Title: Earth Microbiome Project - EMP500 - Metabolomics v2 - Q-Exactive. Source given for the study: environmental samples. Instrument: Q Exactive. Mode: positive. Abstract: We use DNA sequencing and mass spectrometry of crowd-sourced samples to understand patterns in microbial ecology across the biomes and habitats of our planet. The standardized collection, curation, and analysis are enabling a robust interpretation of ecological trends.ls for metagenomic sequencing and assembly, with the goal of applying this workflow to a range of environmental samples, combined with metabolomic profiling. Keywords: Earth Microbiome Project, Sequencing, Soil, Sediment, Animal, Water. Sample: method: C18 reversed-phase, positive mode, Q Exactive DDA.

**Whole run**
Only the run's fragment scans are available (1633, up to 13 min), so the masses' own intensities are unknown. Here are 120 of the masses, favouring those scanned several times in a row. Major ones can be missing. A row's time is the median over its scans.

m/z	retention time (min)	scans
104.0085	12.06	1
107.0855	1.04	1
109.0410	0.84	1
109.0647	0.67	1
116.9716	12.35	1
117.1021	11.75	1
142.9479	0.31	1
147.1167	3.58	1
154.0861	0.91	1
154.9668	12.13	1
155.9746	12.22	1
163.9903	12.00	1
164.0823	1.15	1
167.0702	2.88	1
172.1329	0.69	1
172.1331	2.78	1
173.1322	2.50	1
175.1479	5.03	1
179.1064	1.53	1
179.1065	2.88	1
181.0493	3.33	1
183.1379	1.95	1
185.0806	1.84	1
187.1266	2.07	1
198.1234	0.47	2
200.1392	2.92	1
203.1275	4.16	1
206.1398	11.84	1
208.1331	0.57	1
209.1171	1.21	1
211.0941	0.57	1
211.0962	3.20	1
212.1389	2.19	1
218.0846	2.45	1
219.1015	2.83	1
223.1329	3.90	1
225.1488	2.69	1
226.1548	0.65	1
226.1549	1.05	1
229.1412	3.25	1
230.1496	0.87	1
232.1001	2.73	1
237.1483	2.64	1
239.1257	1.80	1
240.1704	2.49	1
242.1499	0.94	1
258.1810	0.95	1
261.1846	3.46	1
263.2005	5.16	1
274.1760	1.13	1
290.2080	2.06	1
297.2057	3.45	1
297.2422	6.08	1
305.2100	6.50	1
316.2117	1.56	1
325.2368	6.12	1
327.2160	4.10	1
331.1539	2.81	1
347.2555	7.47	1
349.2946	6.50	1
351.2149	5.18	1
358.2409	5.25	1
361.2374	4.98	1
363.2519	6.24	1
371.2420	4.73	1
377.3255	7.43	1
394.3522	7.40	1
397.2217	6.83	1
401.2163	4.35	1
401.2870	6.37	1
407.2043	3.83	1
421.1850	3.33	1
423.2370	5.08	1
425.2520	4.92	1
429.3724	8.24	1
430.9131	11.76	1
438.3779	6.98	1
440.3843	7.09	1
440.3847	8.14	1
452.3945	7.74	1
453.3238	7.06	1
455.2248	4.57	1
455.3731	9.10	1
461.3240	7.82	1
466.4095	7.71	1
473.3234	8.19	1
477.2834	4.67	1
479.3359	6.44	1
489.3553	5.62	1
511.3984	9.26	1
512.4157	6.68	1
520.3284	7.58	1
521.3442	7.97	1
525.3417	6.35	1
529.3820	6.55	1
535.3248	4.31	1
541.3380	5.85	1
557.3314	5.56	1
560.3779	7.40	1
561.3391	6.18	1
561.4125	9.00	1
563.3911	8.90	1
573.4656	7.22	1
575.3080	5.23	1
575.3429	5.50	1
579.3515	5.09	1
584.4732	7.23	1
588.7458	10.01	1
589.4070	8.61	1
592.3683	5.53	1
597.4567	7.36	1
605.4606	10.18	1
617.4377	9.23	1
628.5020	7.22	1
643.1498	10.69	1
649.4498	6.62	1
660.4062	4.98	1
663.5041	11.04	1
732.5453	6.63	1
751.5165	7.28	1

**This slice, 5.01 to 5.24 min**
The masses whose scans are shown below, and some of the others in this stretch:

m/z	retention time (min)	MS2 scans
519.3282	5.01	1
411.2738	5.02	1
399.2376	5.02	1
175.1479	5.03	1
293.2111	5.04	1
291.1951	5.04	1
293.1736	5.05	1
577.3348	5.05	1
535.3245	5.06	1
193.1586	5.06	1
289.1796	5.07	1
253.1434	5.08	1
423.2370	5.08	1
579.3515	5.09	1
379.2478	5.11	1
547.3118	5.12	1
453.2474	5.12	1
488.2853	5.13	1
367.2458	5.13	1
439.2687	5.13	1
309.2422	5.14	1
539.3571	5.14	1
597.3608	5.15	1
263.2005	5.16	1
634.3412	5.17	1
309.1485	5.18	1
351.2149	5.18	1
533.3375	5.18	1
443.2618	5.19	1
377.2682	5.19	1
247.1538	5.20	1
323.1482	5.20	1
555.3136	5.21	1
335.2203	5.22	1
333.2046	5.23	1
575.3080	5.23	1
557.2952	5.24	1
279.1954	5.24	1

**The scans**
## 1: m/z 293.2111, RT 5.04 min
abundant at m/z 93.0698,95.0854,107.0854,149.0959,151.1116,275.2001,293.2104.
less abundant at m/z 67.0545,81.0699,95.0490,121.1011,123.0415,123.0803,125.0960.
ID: Composition C18H29O3+; not identified further. This scan alone may not settle the call. Confidence 0.92.
Annotated peaks: m/z 293.2104 C18H29O3+ (precursor) | m/z 275.2001 C18H27O2+ loss of H2O | m/z 151.1116 C10H15O+ | m/z 149.0959 C10H13O+ | m/z 123.0803 C8H11O+ | m/z 121.1011 C9H13+ | m/z 107.0854 C8H11+ | m/z 95.0854 C7H11+ | m/z 95.0490 C6H7O+ | m/z 93.0698 C7H9+ | m/z 81.0699 C6H9+ | m/z 67.0545 C5H7+

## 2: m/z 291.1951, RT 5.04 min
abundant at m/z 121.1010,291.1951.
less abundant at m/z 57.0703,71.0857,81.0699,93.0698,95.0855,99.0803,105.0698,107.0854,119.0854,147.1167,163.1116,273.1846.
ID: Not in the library, but it fragments like FA 18:4 offset by +13.9793 = +O -H2. Ion C18H27O3+, neutral C18H26O3. Treat the relationship as a lead only.
Annotated peaks: m/z 291.1951 C18H27O3+ (precursor) | m/z 273.1846 C18H25O2+ loss of H2O | m/z 163.1116 C11H15O+ | m/z 147.1167 C11H15+ | m/z 121.1010 C9H13+ | m/z 119.0854 C9H11+ | m/z 107.0854 C8H11+ | m/z 105.0698 C8H9+ | m/z 99.0803 C6H11O+ | m/z 95.0855 C7H11+ | m/z 93.0698 C7H9+ | m/z 81.0699 C6H9+ | m/z 71.0857 C5H11+ | m/z 57.0703 C4H9+

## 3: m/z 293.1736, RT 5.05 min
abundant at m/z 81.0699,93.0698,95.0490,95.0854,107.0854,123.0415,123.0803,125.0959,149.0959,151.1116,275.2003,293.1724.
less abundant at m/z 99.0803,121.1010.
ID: Low-mass fragments fit 151.1116 C10H15O+, 149.0959 C10H13O+, 123.0803 C8H11O+, 121.1010 C9H13+, 107.0854 C8H11+, 99.0803 C6H11O+, 95.0854 C7H11+, 95.0490 C6H7O+, 93.0698 C7H9+, 81.0699 C6H9+. Formula: undetermined. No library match.

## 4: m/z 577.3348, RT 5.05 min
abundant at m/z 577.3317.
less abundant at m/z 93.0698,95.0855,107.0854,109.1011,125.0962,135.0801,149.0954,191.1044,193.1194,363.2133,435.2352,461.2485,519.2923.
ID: Low-mass fragments fit 135.0801 C9H11O+, 109.1011 C8H13+, 107.0854 C8H11+, 95.0855 C7H11+, 93.0698 C7H9+. Formula: undetermined. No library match.

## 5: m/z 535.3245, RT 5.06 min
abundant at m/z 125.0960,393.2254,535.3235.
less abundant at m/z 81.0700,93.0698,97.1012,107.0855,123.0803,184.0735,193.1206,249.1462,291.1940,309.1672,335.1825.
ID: Low-mass fragments fit 123.0803 C8H11O+, 107.0855 C8H11+, 97.1012 C7H13+, 93.0698 C7H9+, 81.0700 C6H9+. Formula: undetermined. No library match.

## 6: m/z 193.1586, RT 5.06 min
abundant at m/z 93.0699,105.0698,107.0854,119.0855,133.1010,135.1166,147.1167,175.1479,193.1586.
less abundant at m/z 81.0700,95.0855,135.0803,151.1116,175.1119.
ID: C13H21O+; most likely C13H20O as [M+H]+. No structure assigned. Confidence 0.76.
Possible structures for C13H20O [M+H]+ (probability): Ionone, CC(=O)C=CC1C(C)=CCCC1(C)C: 0.05 | 1-(3-methyl-6-prop-1-en-2-ylcyclohex-2-en-1-yl)propan-2-one, C=C(C)C1CCC(C)=CC1CC(C)=O: 0.05 | pseudoionone, CC(=O)C=CC=C(C)CCC=C(C)C: 0.04 | none of these: 0.86
Annotated peaks: m/z 193.1586 C13H21O+ (precursor) | m/z 175.1479 C13H19+ loss of H2O | m/z 151.1116 C10H15O+ loss of C3H6 | m/z 147.1167 C11H15+ loss of C2H6O | m/z 135.1166 C10H15+ loss of C3H6O | m/z 135.0803 C9H11O+ loss of C4H10 | m/z 133.1010 C10H13+ loss of C3H8O | m/z 119.0855 C9H11+ loss of C4H10O | m/z 107.0854 C8H11+ loss of C5H10O | m/z 105.0698 C8H9+ loss of C5H12O | m/z 95.0855 C7H11+ loss of C6H10O | m/z 93.0699 C7H9+ | m/z 81.0700 C6H9+

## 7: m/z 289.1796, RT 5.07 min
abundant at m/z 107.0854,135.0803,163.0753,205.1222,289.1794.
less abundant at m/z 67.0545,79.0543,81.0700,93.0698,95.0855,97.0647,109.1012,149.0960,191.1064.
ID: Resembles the [M+H-H2O]+ spectrum of FA 18:4;O (m/z 275.2006); the precursor differs by +O -H2. Ion formula C18H25O3+. The scaffold is a hypothesis.
Annotated peaks: m/z 289.1794 C18H25O3+ (precursor) | m/z 163.0753 C10H11O2+ | m/z 149.0960 C10H13O+ | m/z 135.0803 C9H11O+ | m/z 109.1012 C8H13+ | m/z 107.0854 C8H11+ | m/z 97.0647 C6H9O+ | m/z 95.0855 C7H11+ | m/z 93.0698 C7H9+ | m/z 81.0700 C6H9+ | m/z 79.0543 C6H7+ | m/z 67.0545 C5H7+

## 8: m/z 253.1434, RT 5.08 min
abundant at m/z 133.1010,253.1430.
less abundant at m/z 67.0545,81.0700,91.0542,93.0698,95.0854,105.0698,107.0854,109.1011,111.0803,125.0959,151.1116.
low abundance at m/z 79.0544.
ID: Composition C14H21O4+; not identified further. Confidence 0.99.
Annotated peaks: m/z 253.1430 C14H21O4+ (precursor) | m/z 151.1116 C10H15O+ | m/z 133.1010 C10H13+ | m/z 111.0803 C7H11O+ | m/z 109.1011 C8H13+ | m/z 107.0854 C8H11+ | m/z 105.0698 C8H9+ | m/z 95.0854 C7H11+ | m/z 93.0698 C7H9+ | m/z 91.0542 C7H7+ | m/z 81.0700 C6H9+ | m/z 79.0544 C6H7+ | m/z 67.0545 C5H7+

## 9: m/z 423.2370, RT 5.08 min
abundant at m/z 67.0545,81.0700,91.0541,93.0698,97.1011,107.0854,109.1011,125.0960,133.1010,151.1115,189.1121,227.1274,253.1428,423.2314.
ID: Candidate ion formulas, none certain: C23H35O7+, score 0.85. If right, neutral C23H34O7, [M+H]+. Assuming C23H35O7+: fragment formulas: 253.1428 C14H21O4+, 227.1274 C12H19O4+, 189.1121 C9H17O4+, 151.1115 C10H15O+, 133.1010 C10H13+, 109.1011 C8H13+, 107.0854 C8H11+, 97.1011 C7H13+, 93.0698 C7H9+, 91.0541 C7H7+, 81.0700 C6H9+, 67.0545 C5H7+. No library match.

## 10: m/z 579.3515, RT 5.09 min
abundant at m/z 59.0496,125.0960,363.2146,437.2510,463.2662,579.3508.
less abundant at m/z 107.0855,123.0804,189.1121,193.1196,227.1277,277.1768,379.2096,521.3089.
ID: Best ion formula, uncertain: C32H51O9+. Another ion of the same compound would help confirm this.

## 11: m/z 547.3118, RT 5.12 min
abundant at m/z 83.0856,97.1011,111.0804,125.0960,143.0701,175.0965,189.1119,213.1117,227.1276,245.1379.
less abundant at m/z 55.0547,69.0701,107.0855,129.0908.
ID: Best ion formula, uncertain: C27H47O11+.
Annotated peaks: m/z 245.1379 C12H21O5+ | m/z 227.1276 C12H19O4+ | m/z 213.1117 C11H17O4+ | m/z 189.1119 C9H17O4+ | m/z 175.0965 C8H15O4+ | m/z 143.0701 C7H11O3+ | m/z 129.0908 C7H13O2+ | m/z 111.0804 C7H11O+ | m/z 107.0855 C8H11+ | m/z 97.1011 C7H13+ | m/z 83.0856 C6H11+ | m/z 69.0701 C5H9+ | m/z 55.0547 C4H7+

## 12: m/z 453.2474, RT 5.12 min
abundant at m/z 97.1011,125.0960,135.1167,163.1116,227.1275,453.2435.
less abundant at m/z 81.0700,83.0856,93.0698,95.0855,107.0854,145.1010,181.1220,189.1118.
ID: The ion at 227.1275 would be the monomer if this is a proton-bound dimer. Candidate ion formulas, none certain: C24H37O8+, score 0.75. Assuming C24H37O8+: peaks explained: 227.1275 C12H19O4+, 189.1118 C9H17O4+, 181.1220 C11H17O2+, 163.1116 C11H15O+, 145.1010 C11H13+, 135.1167 C10H15+, 107.0854 C8H11+, 97.1011 C7H13+, 95.0855 C7H11+, 93.0698 C7H9+, 83.0856 C6H11+, 81.0700 C6H9+. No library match.

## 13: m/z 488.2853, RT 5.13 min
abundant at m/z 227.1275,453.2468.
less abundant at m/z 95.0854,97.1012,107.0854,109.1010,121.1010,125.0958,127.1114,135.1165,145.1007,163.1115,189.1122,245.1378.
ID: Best ion formula, uncertain: C24H42NO9+. Another ion of the same compound would help confirm this. Confidence 0.69.
Annotated peaks: m/z 453.2468 C24H37O8+ loss of H2O + NH3 | m/z 245.1378 C12H21O5+ | m/z 227.1275 C12H19O4+ | m/z 189.1122 C9H17O4+ | m/z 163.1115 C11H15O+ | m/z 145.1007 C11H13+ | m/z 135.1165 C10H15+ | m/z 127.1114 C8H15O+ | m/z 121.1010 C9H13+ | m/z 109.1010 C8H13+ | m/z 107.0854 C8H11+ | m/z 97.1012 C7H13+ | m/z 95.0854 C7H11+

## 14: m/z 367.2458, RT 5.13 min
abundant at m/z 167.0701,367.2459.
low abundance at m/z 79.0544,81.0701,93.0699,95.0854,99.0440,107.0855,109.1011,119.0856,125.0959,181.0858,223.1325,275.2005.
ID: A weak lead: FA 18:1;O3 methyl ester, C19H36O5, [M+Na]+. Another ion of the same compound would help confirm this. Confidence 0.55.
Annotated peaks: m/z 367.2459 C19H36NaO5+ (precursor) | m/z 275.2005 C18H27O2+ | m/z 181.0858 C10H13O3+ | m/z 167.0701 C9H11O3+ | m/z 119.0856 C9H11+ | m/z 109.1011 C8H13+ | m/z 107.0855 C8H11+ | m/z 99.0440 C5H7O2+ | m/z 95.0854 C7H11+ | m/z 93.0699 C7H9+ | m/z 81.0701 C6H9+ | m/z 79.0544 C6H7+

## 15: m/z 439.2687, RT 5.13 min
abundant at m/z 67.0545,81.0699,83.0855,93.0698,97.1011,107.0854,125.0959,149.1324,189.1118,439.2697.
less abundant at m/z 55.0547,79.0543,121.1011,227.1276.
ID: Best ion formula, uncertain: C24H39O7+. Confidence 0.74.
Annotated peaks: m/z 439.2697 C24H39O7+ (precursor) | m/z 227.1276 C12H19O4+ | m/z 189.1118 C9H17O4+ | m/z 149.1324 C11H17+ | m/z 121.1011 C9H13+ | m/z 107.0854 C8H11+ | m/z 97.1011 C7H13+ | m/z 93.0698 C7H9+ | m/z 83.0855 C6H11+ | m/z 81.0699 C6H9+ | m/z 79.0543 C6H7+ | m/z 67.0545 C5H7+ | m/z 55.0547 C4H7+

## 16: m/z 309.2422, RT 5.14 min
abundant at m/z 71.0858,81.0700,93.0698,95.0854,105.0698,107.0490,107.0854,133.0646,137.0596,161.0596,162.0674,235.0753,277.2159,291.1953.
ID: C19H33O3+; most likely C19H32O3 as [M+H]+. No structure assigned. Confidence 0.78.
Annotated peaks: m/z 277.2159 C18H29O2+ loss of CH4O | m/z 137.0596 C8H9O2+ | m/z 133.0646 C9H9O+ | m/z 107.0854 C8H11+ | m/z 107.0490 C7H7O+ | m/z 105.0698 C8H9+ | m/z 95.0854 C7H11+ | m/z 93.0698 C7H9+ | m/z 81.0700 C6H9+ | m/z 71.0858 C5H11+

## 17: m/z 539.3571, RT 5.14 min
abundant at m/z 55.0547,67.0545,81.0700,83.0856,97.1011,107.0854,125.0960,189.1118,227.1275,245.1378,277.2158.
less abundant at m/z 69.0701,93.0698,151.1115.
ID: Best ion formula, uncertain: C30H51O8+. Confidence 0.88.
Annotated peaks: m/z 277.2158 C18H29O2+ | m/z 245.1378 C12H21O5+ | m/z 227.1275 C12H19O4+ | m/z 189.1118 C9H17O4+ | m/z 151.1115 C10H15O+ | m/z 107.0854 C8H11+ | m/z 97.1011 C7H13+ | m/z 93.0698 C7H9+ | m/z 83.0856 C6H11+ | m/z 81.0700 C6H9+ | m/z 69.0701 C5H9+ | m/z 67.0545 C5H7+ | m/z 55.0547 C4H7+

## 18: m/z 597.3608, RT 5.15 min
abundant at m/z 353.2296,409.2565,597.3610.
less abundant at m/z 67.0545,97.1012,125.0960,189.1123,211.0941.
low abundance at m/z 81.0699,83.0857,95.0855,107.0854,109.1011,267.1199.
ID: C30H54NaO10+; most likely C30H54O10 as [M+Na]+. No structure assigned. Confidence 0.83.
Annotated peaks: m/z 597.3610 C30H54NaO10+ (precursor) | m/z 409.2565 C21H38NaO6+ | m/z 353.2296 C18H34NaO5+ | m/z 267.1199 C12H20NaO5+ | m/z 211.0941 C9H16NaO4+ | m/z 189.1123 C9H17O4+ | m/z 109.1011 C8H13+ | m/z 107.0854 C8H11+ | m/z 97.1012 C7H13+ | m/z 95.0855 C7H11+ | m/z 83.0857 C6H11+ | m/z 81.0699 C6H9+ | m/z 67.0545 C5H7+

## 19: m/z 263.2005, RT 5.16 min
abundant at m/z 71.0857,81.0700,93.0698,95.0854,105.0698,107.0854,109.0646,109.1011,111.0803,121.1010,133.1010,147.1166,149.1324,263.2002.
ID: Composition C17H27O2+; not identified further. Confidence 1.00.
Annotated peaks: m/z 263.2002 C17H27O2+ (precursor) | m/z 149.1324 C11H17+ | m/z 147.1166 C11H15+ | m/z 133.1010 C10H13+ | m/z 121.1010 C9H13+ | m/z 111.0803 C7H11O+ | m/z 109.1011 C8H13+ | m/z 109.0646 C7H9O+ | m/z 107.0854 C8H11+ | m/z 105.0698 C8H9+ | m/z 95.0854 C7H11+ | m/z 93.0698 C7H9+ | m/z 81.0700 C6H9+ | m/z 71.0857 C5H11+

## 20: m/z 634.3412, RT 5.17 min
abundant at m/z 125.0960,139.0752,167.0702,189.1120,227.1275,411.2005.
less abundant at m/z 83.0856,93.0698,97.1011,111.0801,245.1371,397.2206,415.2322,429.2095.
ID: Best ion formula, uncertain: C30H52NO13+. Confidence 0.69.
Annotated peaks: m/z 415.2322 C21H35O8+ | m/z 411.2005 C21H31O8+ | m/z 397.2206 C21H33O7+ | m/z 227.1275 C12H19O4+ | m/z 189.1120 C9H17O4+ | m/z 167.0702 C9H11O3+ | m/z 139.0752 C8H11O2+ | m/z 111.0801 C7H11O+ | m/z 97.1011 C7H13+ | m/z 93.0698 C7H9+ | m/z 83.0856 C6H11+

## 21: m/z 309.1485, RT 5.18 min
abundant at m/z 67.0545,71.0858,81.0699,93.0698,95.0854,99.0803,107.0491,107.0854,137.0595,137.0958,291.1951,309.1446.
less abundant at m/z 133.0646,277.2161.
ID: Best ion formula, uncertain: C20H21O3+. This scan alone may not settle the call. Confidence 0.80.
Annotated peaks: m/z 309.1446 C20H21O3+ (precursor) | m/z 137.0958 C9H13O+ | m/z 137.0595 C8H9O2+ | m/z 133.0646 C9H9O+ | m/z 107.0854 C8H11+ | m/z 107.0491 C7H7O+ | m/z 99.0803 C6H11O+ | m/z 95.0854 C7H11+ | m/z 93.0698 C7H9+ | m/z 81.0699 C6H9+ | m/z 71.0858 C5H11+ | m/z 67.0545 C5H7+

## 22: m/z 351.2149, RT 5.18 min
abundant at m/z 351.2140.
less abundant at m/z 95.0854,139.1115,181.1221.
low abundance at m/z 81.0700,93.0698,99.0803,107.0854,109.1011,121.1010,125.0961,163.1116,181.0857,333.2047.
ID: Precursor loses H2O to 333.2047. Low-mass fragments fit 163.1116 C11H15O+, 139.1115 C9H15O+, 121.1010 C9H13+, 109.1011 C8H13+, 107.0854 C8H11+, 99.0803 C6H11O+, 95.0854 C7H11+, 93.0698 C7H9+, 81.0700 C6H9+. Candidate ion formulas, none certain: C18H32NaO5+, score 0.10. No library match. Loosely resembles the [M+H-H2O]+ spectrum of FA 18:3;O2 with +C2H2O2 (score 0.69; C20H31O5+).

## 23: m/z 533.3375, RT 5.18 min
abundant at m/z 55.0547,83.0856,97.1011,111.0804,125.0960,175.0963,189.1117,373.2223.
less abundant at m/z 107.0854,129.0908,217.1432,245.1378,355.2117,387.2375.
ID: Low-mass fragments fit 129.0908 C7H13O2+, 111.0804 C7H11O+, 107.0854 C8H11+, 97.1011 C7H13+, 83.0856 C6H11+. Formula: undetermined. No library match.

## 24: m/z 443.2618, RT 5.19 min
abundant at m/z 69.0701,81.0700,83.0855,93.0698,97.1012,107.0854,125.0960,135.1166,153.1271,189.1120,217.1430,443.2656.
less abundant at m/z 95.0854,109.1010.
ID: Composition C23H39O8+; not identified further. Confidence 0.93.
Annotated peaks: m/z 443.2656 C23H39O8+ (precursor) | m/z 217.1430 C11H21O4+ | m/z 189.1120 C9H17O4+ | m/z 153.1271 C10H17O+ | m/z 135.1166 C10H15+ | m/z 109.1010 C8H13+ | m/z 107.0854 C8H11+ | m/z 97.1012 C7H13+ | m/z 95.0854 C7H11+ | m/z 93.0698 C7H9+ | m/z 83.0855 C6H11+ | m/z 81.0700 C6H9+ | m/z 69.0701 C5H9+

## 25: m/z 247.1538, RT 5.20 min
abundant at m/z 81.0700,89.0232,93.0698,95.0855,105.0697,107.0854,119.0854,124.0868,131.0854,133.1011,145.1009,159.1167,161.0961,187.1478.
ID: C12H23O5+; most likely C12H22O5 as [M+H]+. No structure assigned. This scan alone may not settle the call. Confidence 0.83.
Possible structures for C12H22O5 [M+H]+ (probability): dibutyl (s)-malate, CCCCOC(=O)CC(O)C(=O)OCCCC: 0.21 | none of these: 0.79
Annotated peaks: m/z 161.0961 C11H13O+ | m/z 145.1009 C11H13+ | m/z 133.1011 C10H13+ | m/z 131.0854 C10H11+ | m/z 119.0854 C9H11+ | m/z 107.0854 C8H11+ | m/z 105.0697 C8H9+ | m/z 95.0855 C7H11+ | m/z 93.0698 C7H9+ | m/z 89.0232 C3H5O3+ | m/z 81.0700 C6H9+

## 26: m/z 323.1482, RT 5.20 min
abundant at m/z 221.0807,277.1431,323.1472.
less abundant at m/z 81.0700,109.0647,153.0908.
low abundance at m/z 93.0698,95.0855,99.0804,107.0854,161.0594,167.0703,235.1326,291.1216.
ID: C17H23O6+; most likely C17H22O6 as [M+H]+. No structure assigned. Confidence 0.75.
Annotated peaks: m/z 323.1472 C17H23O6+ (precursor) | m/z 291.1216 C16H19O5+ loss of CH4O | m/z 277.1431 C16H21O4+ loss of CH2O2 | m/z 235.1326 C14H19O3+ loss of C3H4O3 | m/z 221.0807 C12H13O4+ | m/z 167.0703 C9H11O3+ | m/z 161.0594 C10H9O2+ | m/z 153.0908 C9H13O2+ | m/z 109.0647 C7H9O+ | m/z 107.0854 C8H11+ | m/z 99.0804 C6H11O+ | m/z 95.0855 C7H11+ | m/z 93.0698 C7H9+ | m/z 81.0700 C6H9+

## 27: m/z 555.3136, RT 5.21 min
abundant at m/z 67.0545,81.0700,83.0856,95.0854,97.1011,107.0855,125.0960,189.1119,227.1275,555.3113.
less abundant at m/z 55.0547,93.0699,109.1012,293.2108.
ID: Best ion formula, uncertain: C27H48NaO10+.
Annotated peaks: m/z 555.3113 C27H48NaO10+ (precursor) | m/z 293.2108 C18H29O3+ | m/z 227.1275 C12H19O4+ | m/z 189.1119 C9H17O4+ | m/z 109.1012 C8H13+ | m/z 107.0855 C8H11+ | m/z 97.1011 C7H13+ | m/z 95.0854 C7H11+ | m/z 93.0699 C7H9+ | m/z 83.0856 C6H11+ | m/z 81.0700 C6H9+ | m/z 67.0545 C5H7+ | m/z 55.0547 C4H7+

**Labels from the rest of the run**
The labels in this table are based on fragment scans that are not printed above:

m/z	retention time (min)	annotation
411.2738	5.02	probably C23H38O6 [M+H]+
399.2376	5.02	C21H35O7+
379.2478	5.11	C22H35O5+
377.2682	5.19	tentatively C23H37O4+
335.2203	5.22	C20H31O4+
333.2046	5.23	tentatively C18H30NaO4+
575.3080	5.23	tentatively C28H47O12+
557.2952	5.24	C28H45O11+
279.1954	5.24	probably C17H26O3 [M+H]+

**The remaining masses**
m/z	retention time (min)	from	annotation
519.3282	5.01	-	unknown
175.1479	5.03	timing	probably [M+H-H2O]+ of the molecule that gives 193.1586 (C13H20O)
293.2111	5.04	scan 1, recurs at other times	probably C18H29O3+ (perhaps background, or a peak's tail)
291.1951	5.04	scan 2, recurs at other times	C18H27O3+ (perhaps background, or a peak's tail)
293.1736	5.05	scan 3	unknown
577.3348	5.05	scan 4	unknown
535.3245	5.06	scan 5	unknown
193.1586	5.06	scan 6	probably C13H20O [M+H]+
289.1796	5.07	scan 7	C18H25O3+
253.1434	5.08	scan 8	C14H21O4+
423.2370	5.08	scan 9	unknown
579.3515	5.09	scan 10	tentatively C32H51O9+
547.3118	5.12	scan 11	tentatively C27H47O11+
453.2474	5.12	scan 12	unknown
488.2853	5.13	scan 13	tentatively C24H42NO9+
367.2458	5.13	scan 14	tentatively FA 18:1;O3 methyl ester, C19H36O5 [M+Na]+
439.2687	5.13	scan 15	tentatively C24H39O7+
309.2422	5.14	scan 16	probably C19H32O3 [M+H]+
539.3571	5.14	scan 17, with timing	probably [M+H-2H2O]+ of the molecule that gives 597.3608 (C30H54O10)
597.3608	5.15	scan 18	probably C30H54O10 [M+Na]+
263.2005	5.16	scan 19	C17H27O2+
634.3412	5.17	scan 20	tentatively C30H52NO13+
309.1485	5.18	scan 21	tentatively C20H21O3+
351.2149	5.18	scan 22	unknown
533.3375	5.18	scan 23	unknown
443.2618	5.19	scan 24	C23H39O8+
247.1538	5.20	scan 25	probably C12H22O5 [M+H]+
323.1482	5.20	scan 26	probably C17H22O6 [M+H]+
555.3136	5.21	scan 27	tentatively C27H48NaO10+

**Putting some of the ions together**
- At 5.06 min, 2 masses probably come from one molecule, C13H20O: 193.1586 [M+H]+ and 175.1479 [M+H-H2O]+.
- At 5.15 min, 2 masses probably come from one molecule, C30H54O10: 597.3608 [M+Na]+ and 539.3571 [M+H-2H2O]+.